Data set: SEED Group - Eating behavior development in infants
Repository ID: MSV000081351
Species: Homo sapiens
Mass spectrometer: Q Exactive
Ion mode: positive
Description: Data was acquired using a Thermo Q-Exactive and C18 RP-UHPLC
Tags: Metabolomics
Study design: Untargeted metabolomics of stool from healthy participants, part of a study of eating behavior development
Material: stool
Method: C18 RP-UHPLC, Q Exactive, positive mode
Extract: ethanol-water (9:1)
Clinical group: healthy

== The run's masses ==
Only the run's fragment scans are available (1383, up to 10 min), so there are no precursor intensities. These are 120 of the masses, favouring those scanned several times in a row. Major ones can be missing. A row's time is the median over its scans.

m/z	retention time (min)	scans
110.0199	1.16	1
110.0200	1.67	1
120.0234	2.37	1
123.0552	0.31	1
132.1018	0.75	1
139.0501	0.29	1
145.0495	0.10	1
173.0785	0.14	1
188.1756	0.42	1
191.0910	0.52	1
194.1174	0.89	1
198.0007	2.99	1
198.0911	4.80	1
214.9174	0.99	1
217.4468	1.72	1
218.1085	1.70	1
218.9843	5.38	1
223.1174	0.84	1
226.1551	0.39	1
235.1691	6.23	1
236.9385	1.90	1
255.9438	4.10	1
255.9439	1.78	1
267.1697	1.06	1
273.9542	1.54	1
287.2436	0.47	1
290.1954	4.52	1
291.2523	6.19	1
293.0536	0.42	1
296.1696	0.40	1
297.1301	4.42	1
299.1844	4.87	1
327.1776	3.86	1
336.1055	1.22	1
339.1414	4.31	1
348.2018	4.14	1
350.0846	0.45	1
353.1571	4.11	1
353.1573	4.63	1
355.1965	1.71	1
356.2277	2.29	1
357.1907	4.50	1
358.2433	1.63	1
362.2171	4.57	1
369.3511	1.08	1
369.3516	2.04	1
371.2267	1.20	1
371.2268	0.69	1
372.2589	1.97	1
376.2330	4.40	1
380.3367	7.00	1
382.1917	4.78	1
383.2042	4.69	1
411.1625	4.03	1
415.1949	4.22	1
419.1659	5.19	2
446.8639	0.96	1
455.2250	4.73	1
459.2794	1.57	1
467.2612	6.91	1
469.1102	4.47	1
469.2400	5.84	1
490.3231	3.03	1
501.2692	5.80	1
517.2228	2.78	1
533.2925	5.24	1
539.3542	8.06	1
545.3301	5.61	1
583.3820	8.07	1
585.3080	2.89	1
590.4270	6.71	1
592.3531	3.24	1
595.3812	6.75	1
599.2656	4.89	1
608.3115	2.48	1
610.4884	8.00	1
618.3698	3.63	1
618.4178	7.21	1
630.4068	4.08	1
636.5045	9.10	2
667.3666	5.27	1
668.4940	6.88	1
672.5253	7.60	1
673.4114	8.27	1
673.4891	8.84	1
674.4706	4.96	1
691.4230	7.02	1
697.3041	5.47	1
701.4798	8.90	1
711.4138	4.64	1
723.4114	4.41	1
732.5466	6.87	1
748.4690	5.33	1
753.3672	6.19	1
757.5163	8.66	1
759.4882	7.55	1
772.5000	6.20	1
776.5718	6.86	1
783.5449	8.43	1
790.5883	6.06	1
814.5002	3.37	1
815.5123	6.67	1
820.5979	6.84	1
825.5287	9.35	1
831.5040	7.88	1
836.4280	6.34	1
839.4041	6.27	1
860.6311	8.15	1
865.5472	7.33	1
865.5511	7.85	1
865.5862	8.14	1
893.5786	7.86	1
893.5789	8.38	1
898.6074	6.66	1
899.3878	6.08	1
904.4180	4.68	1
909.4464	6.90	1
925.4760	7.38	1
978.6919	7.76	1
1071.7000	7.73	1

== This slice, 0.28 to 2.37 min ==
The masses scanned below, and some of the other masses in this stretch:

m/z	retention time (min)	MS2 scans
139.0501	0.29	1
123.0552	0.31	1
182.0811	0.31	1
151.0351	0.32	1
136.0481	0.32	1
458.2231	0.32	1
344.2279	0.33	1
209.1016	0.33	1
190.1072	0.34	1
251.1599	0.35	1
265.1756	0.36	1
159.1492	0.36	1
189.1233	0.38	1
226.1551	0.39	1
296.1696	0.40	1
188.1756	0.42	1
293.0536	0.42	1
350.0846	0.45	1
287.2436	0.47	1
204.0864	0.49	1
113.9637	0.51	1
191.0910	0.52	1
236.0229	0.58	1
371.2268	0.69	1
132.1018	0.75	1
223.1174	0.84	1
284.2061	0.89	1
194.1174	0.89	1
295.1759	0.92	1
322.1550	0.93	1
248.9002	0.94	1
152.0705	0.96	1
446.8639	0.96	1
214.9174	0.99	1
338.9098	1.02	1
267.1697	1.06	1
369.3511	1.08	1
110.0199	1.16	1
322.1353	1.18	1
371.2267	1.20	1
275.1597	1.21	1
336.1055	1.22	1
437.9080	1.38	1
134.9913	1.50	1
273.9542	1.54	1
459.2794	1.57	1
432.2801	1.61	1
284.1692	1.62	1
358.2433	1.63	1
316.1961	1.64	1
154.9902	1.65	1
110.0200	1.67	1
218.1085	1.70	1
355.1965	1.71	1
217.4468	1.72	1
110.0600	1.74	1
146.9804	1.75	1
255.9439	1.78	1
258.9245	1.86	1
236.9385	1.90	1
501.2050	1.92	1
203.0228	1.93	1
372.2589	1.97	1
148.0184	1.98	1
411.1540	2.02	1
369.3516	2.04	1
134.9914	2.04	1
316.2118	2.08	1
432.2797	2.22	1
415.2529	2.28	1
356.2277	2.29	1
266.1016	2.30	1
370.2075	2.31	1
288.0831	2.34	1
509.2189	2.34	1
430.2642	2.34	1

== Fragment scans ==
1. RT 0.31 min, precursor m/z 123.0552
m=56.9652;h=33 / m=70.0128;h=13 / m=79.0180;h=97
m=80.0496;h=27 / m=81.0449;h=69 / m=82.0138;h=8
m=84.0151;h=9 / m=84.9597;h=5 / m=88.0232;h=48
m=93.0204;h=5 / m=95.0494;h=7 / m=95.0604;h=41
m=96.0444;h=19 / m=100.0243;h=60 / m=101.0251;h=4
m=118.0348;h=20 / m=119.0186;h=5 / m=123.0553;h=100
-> C6H7N2O+; most likely C6H6N2O as [M+H]+. No structure assigned.
Peak assignments: 79.0180 C5H3O+ (loss of CH4N2) | 80.0496 C5H6N+ (loss of HNCO) | 81.0449 C4H5N2+ (loss of C2H2O) | 95.0604 C5H7N2+ (loss of CO) | 96.0444 C5H6NO+ (loss of HCN) | 123.0553 precursor
Structure candidates, most likely first: 2-Acetylpyrazine, CC(=O)c1cnccn1 as [M+H]+ 0.38 | imidazole propionate, O=C(O)CCc1c[nH]cn1 as [M+H-H2O]+ 0.07 | something else 0.55

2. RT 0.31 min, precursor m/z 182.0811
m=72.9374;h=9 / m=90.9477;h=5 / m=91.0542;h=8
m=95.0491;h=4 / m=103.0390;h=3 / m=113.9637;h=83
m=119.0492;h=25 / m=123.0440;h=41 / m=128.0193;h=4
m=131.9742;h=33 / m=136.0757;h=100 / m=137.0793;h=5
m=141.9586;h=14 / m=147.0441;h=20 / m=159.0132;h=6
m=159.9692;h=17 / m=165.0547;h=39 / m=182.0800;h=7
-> [M+H]+ of C9H11NO3, probably Tyrosine, NC(Cc1ccc(O)cc1)C(=O)O. Class: Carboxylic acids and derivatives.
Peak assignments: 91.0542 C7H7+ benzyl/tropylium | 119.0492 C8H7O+ (loss of CH5NO2) | 123.0440 C7H7O2+ (loss of C2H5NO) | 136.0757 C8H10NO+ tyrosine immonium | 147.0441 C9H7O2+ (loss of H2O + NH3) | 165.0547 C9H9O3+ (loss of NH3) | 182.0800 precursor
Structure candidates for C9H11NO3 [M+H]+, most likely first: Tyrosine, NC(Cc1ccc(O)cc1)C(=O)O 0.71 | something else 0.29

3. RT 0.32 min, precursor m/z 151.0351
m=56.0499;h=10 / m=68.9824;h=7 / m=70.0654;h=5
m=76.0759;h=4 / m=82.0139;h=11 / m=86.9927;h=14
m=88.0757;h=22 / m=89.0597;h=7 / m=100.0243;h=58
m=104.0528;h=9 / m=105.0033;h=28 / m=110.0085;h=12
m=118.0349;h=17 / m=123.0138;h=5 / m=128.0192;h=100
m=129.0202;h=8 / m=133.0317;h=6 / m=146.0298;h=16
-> Reads as magnesium adduct ion (MgC5H7N2O2+).

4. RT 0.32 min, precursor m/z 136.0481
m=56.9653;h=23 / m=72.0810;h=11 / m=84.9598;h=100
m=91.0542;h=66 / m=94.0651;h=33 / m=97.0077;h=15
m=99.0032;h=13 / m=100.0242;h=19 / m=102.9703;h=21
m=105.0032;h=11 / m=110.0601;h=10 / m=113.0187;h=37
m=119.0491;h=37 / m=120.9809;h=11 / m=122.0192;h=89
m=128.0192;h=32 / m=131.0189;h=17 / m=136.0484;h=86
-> Composition C4H7N3NaO+; not identified further. Another ion of the same compound would help confirm this.

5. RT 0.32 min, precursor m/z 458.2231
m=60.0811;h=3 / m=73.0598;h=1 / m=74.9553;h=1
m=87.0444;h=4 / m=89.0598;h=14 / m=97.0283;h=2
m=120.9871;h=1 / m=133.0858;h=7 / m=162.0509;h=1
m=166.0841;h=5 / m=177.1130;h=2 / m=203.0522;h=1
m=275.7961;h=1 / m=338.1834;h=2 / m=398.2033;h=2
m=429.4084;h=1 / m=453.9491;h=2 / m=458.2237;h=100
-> C17H33N5NaO8+; most likely C17H33N5O8 as [M+Na]+. No structure assigned. Another ion of the same compound would help confirm this.
Peak assignments: 60.0811 C3H10N+ | 87.0444 C4H7O2+ | 89.0598 C4H9O2+ | 97.0283 C5H5O2+ | 162.0509 C4H8N3O4+ | 166.0841 C7H13NNaO2+ | 203.0522 C6H12NaO6+ | 398.2033 C17H28N5O6+ | 458.2237 precursor

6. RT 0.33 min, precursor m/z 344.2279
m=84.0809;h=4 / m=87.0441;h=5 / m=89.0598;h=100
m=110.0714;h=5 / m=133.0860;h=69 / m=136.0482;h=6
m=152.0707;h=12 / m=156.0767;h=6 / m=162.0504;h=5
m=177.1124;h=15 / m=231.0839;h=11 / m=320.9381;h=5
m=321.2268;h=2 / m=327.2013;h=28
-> Best structure, with high confidence: heptaethylene glycol, OCCOCCOCCOCCOCCOCCOCCO (C14H30O8, [M+NH4]+).
Peak assignments: 87.0441 C4H7O2+ | 89.0598 C4H9O2+ | 152.0707 C8H10NO2+ | 177.1124 C8H17O4+ | 327.2013 C14H31O8+ (loss of NH3)
Structure candidates for C14H30O8 [M+NH4]+, most likely first: heptaethylene glycol, OCCOCCOCCOCCOCCOCCOCCO 0.93 | something else 0.07

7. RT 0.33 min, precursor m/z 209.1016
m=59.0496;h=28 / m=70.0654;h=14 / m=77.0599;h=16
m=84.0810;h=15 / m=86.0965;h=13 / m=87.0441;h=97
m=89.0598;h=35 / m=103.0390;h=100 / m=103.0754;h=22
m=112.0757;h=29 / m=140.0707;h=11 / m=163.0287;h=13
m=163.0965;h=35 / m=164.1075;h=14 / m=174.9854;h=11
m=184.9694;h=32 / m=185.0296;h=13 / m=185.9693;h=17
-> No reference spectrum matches. No formula scored well. Neutral losses: CH2O2 to 163.0965, C5H8O4 to 77.0599. Fragments with one fitting formula: 163.0965 C7H15O4+, 140.0707 C7H10NO2+, 112.0757 C6H10NO+, 103.0754 C5H11O2+, 103.0390 C4H7O3+, 89.0598 C4H9O2+, 87.0441 C4H7O2+, 86.0965 C5H12N+, 84.0810 C5H10N+, 77.0599 C3H9O2+, 70.0654 C4H8N+, 59.0496 C3H7O+. Possible markers: 89.0598 (polyethylene glycol unit), 84.0810 (lysine or pipecolate immonium).

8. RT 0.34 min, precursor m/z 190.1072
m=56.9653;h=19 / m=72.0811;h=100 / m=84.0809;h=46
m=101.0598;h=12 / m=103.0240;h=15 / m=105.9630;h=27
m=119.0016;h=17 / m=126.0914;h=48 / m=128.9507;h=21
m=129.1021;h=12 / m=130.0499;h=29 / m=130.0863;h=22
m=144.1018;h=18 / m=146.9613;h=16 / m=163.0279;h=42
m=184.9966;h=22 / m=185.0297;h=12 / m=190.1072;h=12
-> Composition C8H16NO4+; not identified further.
Peak assignments: 72.0811 C4H10N+ | 84.0809 C5H10N+ | 101.0598 C5H9O2+ (loss of C3H7NO2) | 126.0914 C7H12NO+ (loss of CH2O2 + H2O) | 130.0499 C5H8NO3+ (loss of C3H8O) | 130.0863 C6H12NO2+ (loss of C2H4O2) | 144.1018 C7H14NO2+ (loss of CH2O2) | 190.1072 precursor

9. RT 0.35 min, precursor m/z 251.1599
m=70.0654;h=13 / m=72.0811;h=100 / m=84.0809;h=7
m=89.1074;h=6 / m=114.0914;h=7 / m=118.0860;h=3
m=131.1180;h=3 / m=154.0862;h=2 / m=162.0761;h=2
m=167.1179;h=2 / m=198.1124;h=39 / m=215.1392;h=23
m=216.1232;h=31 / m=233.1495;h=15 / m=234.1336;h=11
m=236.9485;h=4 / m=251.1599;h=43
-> C10H23N2O5+; most likely C10H22N2O5 as [M+H]+. No structure assigned.
Peak assignments: 70.0654 C4H8N+ | 72.0811 C4H10N+ | 84.0809 C5H10N+ | 89.1074 C4H13N2+ | 114.0914 C6H12NO+ | 198.1124 C10H16NO3+ (loss of 2 H2O + NH3) | 215.1392 C10H19N2O3+ (loss of 2 H2O) | 216.1232 C10H18NO4+ (loss of H2O + NH3) | 233.1495 C10H21N2O4+ (loss of H2O) | 234.1336 C10H20NO5+ (loss of NH3) | 251.1599 precursor
Structure candidates for C10H22N2O5 [M+H]+, most likely first: NCCCCNCC(=O)C(O)C(O)C(O)CO (in silico) 0.05 | NCCCCNC1C(O)OC(CO)C(O)C1O (in silico) 0.04 | NCCCCNCC1(O)OC(CO)C(O)C1O (in silico) 0.04 | NCCCCNC(C=O)C(O)C(O)C(O)CO (in silico) 0.03 | something else 0.84

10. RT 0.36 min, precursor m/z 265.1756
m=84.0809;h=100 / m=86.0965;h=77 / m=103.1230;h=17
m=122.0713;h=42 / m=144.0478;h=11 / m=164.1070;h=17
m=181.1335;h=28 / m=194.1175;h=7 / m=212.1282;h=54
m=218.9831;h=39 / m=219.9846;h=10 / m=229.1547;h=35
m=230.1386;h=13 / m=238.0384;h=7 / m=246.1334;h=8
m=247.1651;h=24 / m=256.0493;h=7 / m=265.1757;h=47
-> C11H25N2O5+; most likely C11H24N2O5 as [M+H]+. No structure assigned. Class: Organooxygen compounds.
Peak assignments: 84.0809 C5H10N+ | 86.0965 C5H12N+ | 103.1230 C5H15N2+ | 164.1070 C10H14NO+ | 181.1335 C10H17N2O+ | 194.1175 C11H16NO2+ | 212.1282 C11H18NO3+ (loss of 2 H2O + NH3) | 229.1547 C11H21N2O3+ (loss of 2 H2O) | 230.1386 C11H20NO4+ (loss of H2O + NH3) | 247.1651 C11H23N2O4+ (loss of H2O) | 265.1757 precursor
Structure candidates for C11H24N2O5 [M+H]+, most likely first: NCCCCCNCC(=O)C(O)C(O)C(O)CO (in silico) 0.11 | NCCCCCNC(C=O)C(O)C(O)C(O)CO (in silico) 0.03 | something else 0.86

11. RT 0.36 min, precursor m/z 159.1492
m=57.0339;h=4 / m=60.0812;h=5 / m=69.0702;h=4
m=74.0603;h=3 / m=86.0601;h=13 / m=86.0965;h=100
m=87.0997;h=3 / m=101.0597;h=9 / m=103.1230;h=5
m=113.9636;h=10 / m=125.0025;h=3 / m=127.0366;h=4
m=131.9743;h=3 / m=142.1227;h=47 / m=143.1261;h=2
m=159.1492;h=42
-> C8H18N2O, seen as [M+H]+. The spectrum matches C3:0 Cadaverine, CCC(=O)NCCCCCN (MSI level 2).
Peak assignments: 57.0339 C3H5O+ | 60.0812 C3H10N+ (loss of C5H9NO) | 69.0702 C5H9+ (loss of C3H10N2O) | 74.0603 C3H8NO+ (loss of C5H11N) | 86.0601 C4H8NO+ (loss of C4H11N) | 86.0965 C5H12N+ (loss of C3H7NO) | 103.1230 C5H15N2+ (loss of C3H4O) | 142.1227 C8H16NO+ (loss of NH3) | 159.1492 precursor

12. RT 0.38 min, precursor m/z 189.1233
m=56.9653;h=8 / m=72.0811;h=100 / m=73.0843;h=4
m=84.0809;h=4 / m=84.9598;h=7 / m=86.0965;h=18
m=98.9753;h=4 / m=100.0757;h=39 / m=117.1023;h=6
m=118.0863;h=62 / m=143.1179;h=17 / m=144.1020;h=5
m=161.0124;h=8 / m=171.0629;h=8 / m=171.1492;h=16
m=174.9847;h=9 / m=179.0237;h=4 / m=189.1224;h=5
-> C8H17N2O3+; most likely C8H16N2O3 as [M+H]+. No structure assigned.
Peak assignments: 72.0811 C4H10N+ | 84.0809 C5H10N+ | 86.0965 C5H12N+ | 100.0757 C5H10NO+ (loss of C3H7NO2) | 117.1023 C5H13N2O+ (loss of C3H4O2) | 118.0863 C5H12NO2+ (loss of C3H5NO) | 143.1179 C7H15N2O+ (loss of CH2O2) | 144.1020 C7H14NO2+ (loss of CH3NO) | 189.1224 precursor
Structure candidates for C8H16N2O3 [M+H]+, most likely first: Ala-Val, CC(N)C(=O)NC(C(=O)O)C(C)C 0.22 | Val-L-Ala, CC(NC(=O)C(N)C(C)C)C(=O)O 0.06 | something else 0.72

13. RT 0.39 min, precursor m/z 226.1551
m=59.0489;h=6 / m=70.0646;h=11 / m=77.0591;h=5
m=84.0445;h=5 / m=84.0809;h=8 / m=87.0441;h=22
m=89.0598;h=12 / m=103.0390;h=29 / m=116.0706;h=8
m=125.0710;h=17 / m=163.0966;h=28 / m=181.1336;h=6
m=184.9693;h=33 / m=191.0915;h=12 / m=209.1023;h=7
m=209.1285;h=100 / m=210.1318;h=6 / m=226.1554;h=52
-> C11H20N3O2+; most likely C11H16N2O2 as [M+NH4]+. No structure assigned.
Peak assignments: 59.0489 C3H7O+ | 70.0646 C4H8N+ | 77.0591 C3H9O2+ | 84.0445 C4H6NO+ | 84.0809 C5H10N+ | 87.0441 C4H7O2+ | 116.0706 C5H10NO2+ | 125.0710 C6H9N2O+ | 181.1336 C10H17N2O+ (loss of CH3NO) | 209.1285 C11H17N2O2+ (loss of NH3) | 226.1554 precursor

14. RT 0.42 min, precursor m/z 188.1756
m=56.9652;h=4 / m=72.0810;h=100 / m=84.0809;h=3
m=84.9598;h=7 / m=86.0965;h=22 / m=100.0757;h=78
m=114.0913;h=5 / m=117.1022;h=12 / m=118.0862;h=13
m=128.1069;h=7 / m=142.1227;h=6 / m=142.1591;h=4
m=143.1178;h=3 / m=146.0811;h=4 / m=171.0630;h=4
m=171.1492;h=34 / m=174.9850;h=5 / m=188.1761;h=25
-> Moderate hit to N1-Acetylspermidine, CC(=O)NCCCNCCCCN; C9H21N3O as [M+H]+. The formula is firmer than the structure.
Peak assignments: 72.0810 C4H10N+ | 84.0809 C5H10N+ | 86.0965 C5H12N+ | 100.0757 C5H10NO+ (loss of C4H12N2) | 114.0913 C6H12NO+ (loss of C3H10N2) | 117.1022 C5H13N2O+ (loss of C4H9N) | 143.1178 C7H15N2O+ (loss of C2H7N) | 171.1492 C9H19N2O+ (loss of NH3) | 188.1761 precursor

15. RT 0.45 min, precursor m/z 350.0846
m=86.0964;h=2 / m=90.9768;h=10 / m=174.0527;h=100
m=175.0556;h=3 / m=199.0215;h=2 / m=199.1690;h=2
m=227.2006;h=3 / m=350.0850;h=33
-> Likely Acetaminophen glucuronide, CC(=O)Nc1ccc(OC2OC(C(=O)O)C(O)C(O)C2O)cc1 or a close isomer (C14H17NO8, [M+Na]+).
Peak assignments: 174.0527 C8H9NNaO2+ | 350.0850 precursor

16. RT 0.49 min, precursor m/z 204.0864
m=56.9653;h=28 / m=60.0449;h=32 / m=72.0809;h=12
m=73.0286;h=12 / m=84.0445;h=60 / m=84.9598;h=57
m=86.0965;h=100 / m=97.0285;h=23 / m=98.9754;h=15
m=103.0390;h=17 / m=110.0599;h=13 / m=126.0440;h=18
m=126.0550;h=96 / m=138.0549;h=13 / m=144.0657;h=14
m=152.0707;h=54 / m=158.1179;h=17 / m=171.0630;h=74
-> Composition C8H14NO5+; not identified further.
Peak assignments: 60.0449 C2H6NO+ | 72.0809 C4H10N+ | 73.0286 C3H5O2+ | 84.0445 C4H6NO+ | 86.0965 C5H12N+ | 97.0285 C5H5O2+ | 103.0390 C4H7O3+ | 110.0599 C6H8NO+ (loss of C2H6O4) | 126.0550 C6H8NO2+ (loss of C2H6O3) | 138.0549 C7H8NO2+ | 144.0657 C6H10NO3+ (loss of C2H4O2)
Structure candidates, most likely first: N-Acetyl-D-Mannosamine, CC(=O)NC(C=O)C(O)C(O)C(O)CO as [M+H-H2O]+ 0.07 | CC(=O)NC1C(O)C(O)C(O)C2OC12 as [M+H]+ 0.04 | 2-Acetamidoglucal, CC(=O)NC1=COC(CO)C(O)C1O as [M+H]+ 0.04 | something else 0.85

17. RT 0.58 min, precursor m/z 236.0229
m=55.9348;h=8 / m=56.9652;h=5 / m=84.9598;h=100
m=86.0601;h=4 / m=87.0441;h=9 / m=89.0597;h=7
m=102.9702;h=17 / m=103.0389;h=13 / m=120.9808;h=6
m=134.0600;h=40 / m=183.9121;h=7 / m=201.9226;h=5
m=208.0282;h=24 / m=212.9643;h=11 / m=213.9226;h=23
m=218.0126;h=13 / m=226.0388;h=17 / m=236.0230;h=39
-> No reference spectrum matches. No formula scored well. Neutral losses: H2O to 218.0126, CO to 208.0282. Fragments with one fitting formula: 103.0389 C4H7O3+, 89.0597 C4H9O2+, 87.0441 C4H7O2+.

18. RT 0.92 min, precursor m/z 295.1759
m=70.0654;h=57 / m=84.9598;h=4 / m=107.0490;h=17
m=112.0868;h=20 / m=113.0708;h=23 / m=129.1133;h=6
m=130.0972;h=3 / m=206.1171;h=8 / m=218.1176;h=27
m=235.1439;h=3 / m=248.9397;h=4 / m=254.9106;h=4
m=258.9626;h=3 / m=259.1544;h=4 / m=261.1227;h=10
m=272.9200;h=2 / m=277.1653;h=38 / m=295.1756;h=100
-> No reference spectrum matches. Candidate ion formulas, none certain: C14H23N4O3+ 0.86. Top candidate: [M+H]+ of C14H22N4O3. Under C14H23N4O3+: fragments: 277.1653 C14H21N4O2+, 259.1544 C14H19N4O+, 235.1439 C13H19N2O2+, 218.1176 C13H16NO2+, 206.1171 C12H16NO2+, 130.0972 C5H12N3O+, 129.1133 C5H13N4+, 113.0708 C5H9N2O+, 112.0868 C5H10N3+, 107.0490 C7H7O+, 70.0654 C4H8N+. Neutral losses: H2O to 277.1653.

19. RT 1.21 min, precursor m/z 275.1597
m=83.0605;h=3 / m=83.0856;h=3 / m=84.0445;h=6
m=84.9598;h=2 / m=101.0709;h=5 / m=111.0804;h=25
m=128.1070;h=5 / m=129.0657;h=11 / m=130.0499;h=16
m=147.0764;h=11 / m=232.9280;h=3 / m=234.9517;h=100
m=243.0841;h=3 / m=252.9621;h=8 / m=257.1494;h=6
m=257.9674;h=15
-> C12H23N2O5+; most likely C12H22N2O5 as [M+H]+. No structure assigned. Some main peaks are unassigned, so the spectrum may be mixed.

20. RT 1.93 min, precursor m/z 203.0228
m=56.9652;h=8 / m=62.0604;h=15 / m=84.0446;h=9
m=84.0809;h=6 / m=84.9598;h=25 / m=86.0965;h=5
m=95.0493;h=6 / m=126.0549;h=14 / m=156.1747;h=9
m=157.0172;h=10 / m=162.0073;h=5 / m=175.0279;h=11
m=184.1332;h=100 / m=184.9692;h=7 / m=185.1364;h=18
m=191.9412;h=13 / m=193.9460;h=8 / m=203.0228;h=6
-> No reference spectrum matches. No formula scored well. Neutral losses: CO to 175.0279, CH2O2 to 157.0172. Fragments with one fitting formula: 126.0549 C6H8NO2+, 95.0493 C6H7O+, 84.0446 C4H6NO+.

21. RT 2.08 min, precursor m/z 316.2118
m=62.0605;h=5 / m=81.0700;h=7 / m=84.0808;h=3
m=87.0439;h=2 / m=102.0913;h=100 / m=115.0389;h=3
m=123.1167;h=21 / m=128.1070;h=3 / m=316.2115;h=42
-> C16H30NO5+; most likely C16H29NO5 as [M+H]+. No structure assigned. Class: Fatty Acyls.
Peak assignments: 62.0605 C2H8NO+ | 81.0700 C6H9+ | 102.0913 C5H12NO+ | 123.1167 C9H15+ | 316.2115 precursor
Structure candidates for C16H29NO5 [M+H]+, most likely first: COC(=O)CCC(=O)OCCN1C(C)(C)CC(O)CC1(C)C 0.11 | CC1(C)CC(OC(=O)CCCC(=O)O)CC(C)(C)N1CCO (in silico) 0.03 | COC(=O)CCC(=O)OC1CC(C)(C)N(CCO)C(C)(C)C1 (in silico) 0.03 | something else 0.83

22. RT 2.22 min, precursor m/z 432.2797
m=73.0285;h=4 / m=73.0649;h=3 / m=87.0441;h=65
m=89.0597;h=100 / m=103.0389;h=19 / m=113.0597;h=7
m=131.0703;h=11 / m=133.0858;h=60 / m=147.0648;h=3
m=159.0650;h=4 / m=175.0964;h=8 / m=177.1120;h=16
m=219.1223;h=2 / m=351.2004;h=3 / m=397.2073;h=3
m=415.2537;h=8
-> [M+NH4]+ of C18H38O10, probably Nonaethylene glycol, OCCOCCOCCOCCOCCOCCOCCOCCOCCO. Class: Organooxygen compounds.
Peak assignments: 87.0441 C4H7O2+ | 89.0597 C4H9O2+ | 103.0389 C4H7O3+ | 113.0597 C6H9O2+ | 131.0703 C6H11O3+ | 159.0650 C7H11O4+ | 175.0964 C8H15O4+ | 177.1120 C8H17O4+ | 415.2537 C18H39O10+ (loss of NH3)
Structure candidates for C18H38O10 [M+NH4]+, most likely first: Nonaethylene glycol, OCCOCCOCCOCCOCCOCCOCCOCCOCCO 0.84 | something else 0.16

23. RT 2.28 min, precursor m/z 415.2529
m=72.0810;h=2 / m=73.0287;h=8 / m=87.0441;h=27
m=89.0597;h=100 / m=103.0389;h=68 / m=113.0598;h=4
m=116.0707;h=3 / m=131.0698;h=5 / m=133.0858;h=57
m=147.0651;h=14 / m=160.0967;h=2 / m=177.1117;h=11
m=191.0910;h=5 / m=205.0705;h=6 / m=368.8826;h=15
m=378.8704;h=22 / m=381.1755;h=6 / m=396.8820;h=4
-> Comes out with scan 22, and the two masses fit one molecule, C18H38O10, as [M+NH4]+ there and [M+H]+ here. Tentatively Nonaethylene glycol, OCCOCCOCCOCCOCCOCCOCCOCCOCCO (C18H38O10, [M+H]+).
Peak assignments: 73.0287 C3H5O2+ | 87.0441 C4H7O2+ | 89.0597 C4H9O2+ | 103.0389 C4H7O3+ | 113.0598 C6H9O2+ | 131.0698 C6H11O3+ | 147.0651 C6H11O4+ | 177.1117 C8H17O4+ | 191.0910 C8H15O5+ | 205.0705 C8H13O6+
Structure candidates for C18H38O10 [M+H]+, most likely first: Nonaethylene glycol, OCCOCCOCCOCCOCCOCCOCCOCCOCCO 0.59 | something else 0.41

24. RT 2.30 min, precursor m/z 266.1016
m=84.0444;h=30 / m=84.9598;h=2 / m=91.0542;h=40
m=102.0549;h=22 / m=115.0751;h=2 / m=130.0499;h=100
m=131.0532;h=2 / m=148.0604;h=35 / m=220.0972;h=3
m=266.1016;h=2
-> C13H15NO5, seen as [M+H]+. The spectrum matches N-Phenylacetylglutamic acid, O=C(O)CCC(NC(=O)Cc1ccccc1)C(=O)O (MSI level 2).
Peak assignments: 84.0444 C4H6NO+ | 91.0542 C7H7+ benzyl/tropylium | 102.0549 C4H8NO2+ | 130.0499 C5H8NO3+ | 148.0604 C5H10NO4+ | 220.0972 C12H14NO3+ (loss of CH2O2) | 266.1016 precursor

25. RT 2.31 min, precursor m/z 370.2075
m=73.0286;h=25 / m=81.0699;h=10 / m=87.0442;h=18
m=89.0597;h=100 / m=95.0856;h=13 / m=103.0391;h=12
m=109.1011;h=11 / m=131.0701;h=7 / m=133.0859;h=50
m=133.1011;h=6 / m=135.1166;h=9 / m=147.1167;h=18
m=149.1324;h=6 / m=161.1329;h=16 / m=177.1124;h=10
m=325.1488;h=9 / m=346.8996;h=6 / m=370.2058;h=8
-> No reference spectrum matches. Candidate ion formulas, none certain: C15H32NO9+ 0.69. Top candidate: [M+NH4]+ of C15H28O9. Under C15H32NO9+: peaks explained: 325.1488 C13H25O9+, 177.1124 C8H17O4+, 161.1329 C12H17+, 149.1324 C11H17+, 147.1167 C11H15+, 135.1166 C10H15+, 131.0701 C6H11O3+, 109.1011 C8H13+, 103.0391 C4H7O3+, 95.0856 C7H11+, 89.0597 C4H9O2+, 87.0442 C4H7O2+, 81.0699 C6H9+, 73.0286 C3H5O2+.

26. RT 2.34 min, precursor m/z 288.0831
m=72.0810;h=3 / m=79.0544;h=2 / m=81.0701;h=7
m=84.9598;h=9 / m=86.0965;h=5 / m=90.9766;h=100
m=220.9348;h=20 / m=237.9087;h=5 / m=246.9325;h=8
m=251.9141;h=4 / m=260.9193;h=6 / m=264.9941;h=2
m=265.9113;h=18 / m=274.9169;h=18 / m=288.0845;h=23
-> Elutes with scan 24, and the two masses fit one molecule, C13H15NO5, as [M+H]+ there and [M+Na]+ here. That would make the ion C13H15NNaO5+.

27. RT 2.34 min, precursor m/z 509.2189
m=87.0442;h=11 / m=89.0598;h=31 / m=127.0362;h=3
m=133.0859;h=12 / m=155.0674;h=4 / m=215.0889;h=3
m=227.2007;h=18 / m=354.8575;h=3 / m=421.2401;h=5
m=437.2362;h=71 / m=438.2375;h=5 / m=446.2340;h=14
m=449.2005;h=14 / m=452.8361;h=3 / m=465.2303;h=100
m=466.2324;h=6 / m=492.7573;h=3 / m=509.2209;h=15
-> Best ion formula, uncertain: C20H38NaO13+.
Peak assignments: 87.0442 C4H7O2+ | 89.0598 C4H9O2+ | 155.0674 C6H12NaO3+ | 227.2007 C14H27O2+ | 421.2401 C18H38NaO9+ (loss of C2O4) | 437.2362 C18H38NaO10+ (loss of C2O3) | 465.2303 C19H38NaO11+ (loss of CO2) | 509.2209 precursor
Structure candidates for C20H38O13 [M+Na]+, most likely first: O=C(O)C(=O)OCCOCCOCCOCCOCCOCCOCCOCCOCCO (in silico) 0.19 | something else 0.81

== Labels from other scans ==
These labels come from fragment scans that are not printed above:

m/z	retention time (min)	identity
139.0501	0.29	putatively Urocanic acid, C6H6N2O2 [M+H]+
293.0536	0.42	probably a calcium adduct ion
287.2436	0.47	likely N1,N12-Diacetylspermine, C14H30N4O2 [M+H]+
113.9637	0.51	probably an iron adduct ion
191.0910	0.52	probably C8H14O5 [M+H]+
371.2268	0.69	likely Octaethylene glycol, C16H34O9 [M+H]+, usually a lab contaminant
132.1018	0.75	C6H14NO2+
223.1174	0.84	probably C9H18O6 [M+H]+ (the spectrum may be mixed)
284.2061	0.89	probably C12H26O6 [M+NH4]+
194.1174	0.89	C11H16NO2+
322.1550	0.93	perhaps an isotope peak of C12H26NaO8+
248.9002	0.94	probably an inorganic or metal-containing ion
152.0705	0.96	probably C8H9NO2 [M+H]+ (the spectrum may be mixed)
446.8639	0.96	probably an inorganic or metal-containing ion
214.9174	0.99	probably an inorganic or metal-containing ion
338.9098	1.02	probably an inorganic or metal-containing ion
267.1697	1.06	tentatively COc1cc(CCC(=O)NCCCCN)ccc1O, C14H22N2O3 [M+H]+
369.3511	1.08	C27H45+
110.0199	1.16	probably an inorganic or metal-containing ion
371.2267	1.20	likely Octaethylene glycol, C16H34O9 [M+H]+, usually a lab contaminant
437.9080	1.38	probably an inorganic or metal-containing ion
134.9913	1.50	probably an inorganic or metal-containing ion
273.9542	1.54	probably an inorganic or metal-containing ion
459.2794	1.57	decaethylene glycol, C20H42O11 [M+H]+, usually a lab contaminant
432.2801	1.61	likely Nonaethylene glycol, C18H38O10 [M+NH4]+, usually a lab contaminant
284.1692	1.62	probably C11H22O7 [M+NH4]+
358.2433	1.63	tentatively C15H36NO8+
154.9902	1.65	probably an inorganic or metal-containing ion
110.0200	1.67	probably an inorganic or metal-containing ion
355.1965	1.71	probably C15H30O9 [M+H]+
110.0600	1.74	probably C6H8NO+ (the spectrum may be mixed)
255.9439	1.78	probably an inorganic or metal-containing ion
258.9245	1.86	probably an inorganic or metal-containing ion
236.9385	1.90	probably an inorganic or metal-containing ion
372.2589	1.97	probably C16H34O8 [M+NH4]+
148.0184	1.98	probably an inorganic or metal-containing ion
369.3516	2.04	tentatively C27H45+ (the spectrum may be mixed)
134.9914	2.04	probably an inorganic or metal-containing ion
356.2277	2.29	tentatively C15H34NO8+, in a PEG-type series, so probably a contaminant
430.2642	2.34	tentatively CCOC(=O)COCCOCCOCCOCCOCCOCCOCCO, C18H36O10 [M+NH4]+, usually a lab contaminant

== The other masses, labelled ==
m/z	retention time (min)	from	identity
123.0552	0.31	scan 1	probably C6H6N2O [M+H]+
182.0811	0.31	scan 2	likely Tyrosine, C9H11NO3 [M+H]+
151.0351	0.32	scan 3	probably a magnesium adduct ion
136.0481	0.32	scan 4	probably C4H7N3NaO+
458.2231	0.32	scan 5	probably C17H33N5O8 [M+Na]+
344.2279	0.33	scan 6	heptaethylene glycol, C14H30O8 [M+NH4]+, usually a lab contaminant
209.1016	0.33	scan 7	unknown
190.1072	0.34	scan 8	C8H16NO4+
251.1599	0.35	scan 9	probably C10H22N2O5 [M+H]+
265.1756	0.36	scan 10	probably C11H24N2O5 [M+H]+
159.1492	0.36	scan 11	putatively C3:0 Cadaverine, C8H18N2O [M+H]+
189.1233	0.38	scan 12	probably C8H16N2O3 [M+H]+
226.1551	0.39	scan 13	probably C11H16N2O2 [M+NH4]+
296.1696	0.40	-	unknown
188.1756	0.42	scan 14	tentatively N1-Acetylspermidine or an isomer, C9H21N3O [M+H]+
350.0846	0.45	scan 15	likely Acetaminophen glucuronide or an isomer, C14H17NO8 [M+Na]+
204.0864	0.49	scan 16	C8H14NO5+
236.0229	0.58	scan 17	unknown
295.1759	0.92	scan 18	unknown
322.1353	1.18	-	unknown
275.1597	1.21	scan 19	probably C12H22N2O5 [M+H]+ (the spectrum may be mixed)
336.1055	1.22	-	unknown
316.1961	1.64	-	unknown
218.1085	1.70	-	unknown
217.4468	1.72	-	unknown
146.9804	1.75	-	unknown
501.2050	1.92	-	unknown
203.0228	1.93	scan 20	unknown
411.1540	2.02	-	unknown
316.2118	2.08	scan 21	probably C16H29NO5 [M+H]+
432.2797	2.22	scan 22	likely Nonaethylene glycol, C18H38O10 [M+NH4]+, usually a lab contaminant
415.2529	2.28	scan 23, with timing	probably [M+H]+ of the molecule that gives 432.2797 (likely Nonaethylene glycol), usually a lab contaminant
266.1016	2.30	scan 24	putatively N-Phenylacetylglutamic acid, C13H15NO5 [M+H]+
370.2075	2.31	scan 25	unknown
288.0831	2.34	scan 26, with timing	probably [M+Na]+ of the molecule that gives 266.1016 (putatively N-Phenylacetylglutamic acid)
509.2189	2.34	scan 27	tentatively C20H38NaO13+

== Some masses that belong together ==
- At 2.22 min, 2 masses probably come from one molecule, likely Nonaethylene glycol (C18H38O10), usually a lab contaminant: 432.2797 [M+NH4]+ and 415.2529 [M+H]+.
- At 2.30 min, 2 masses probably come from one molecule, putatively N-Phenylacetylglutamic acid (C13H15NO5): 266.1016 [M+H]+ and 288.0831 [M+Na]+.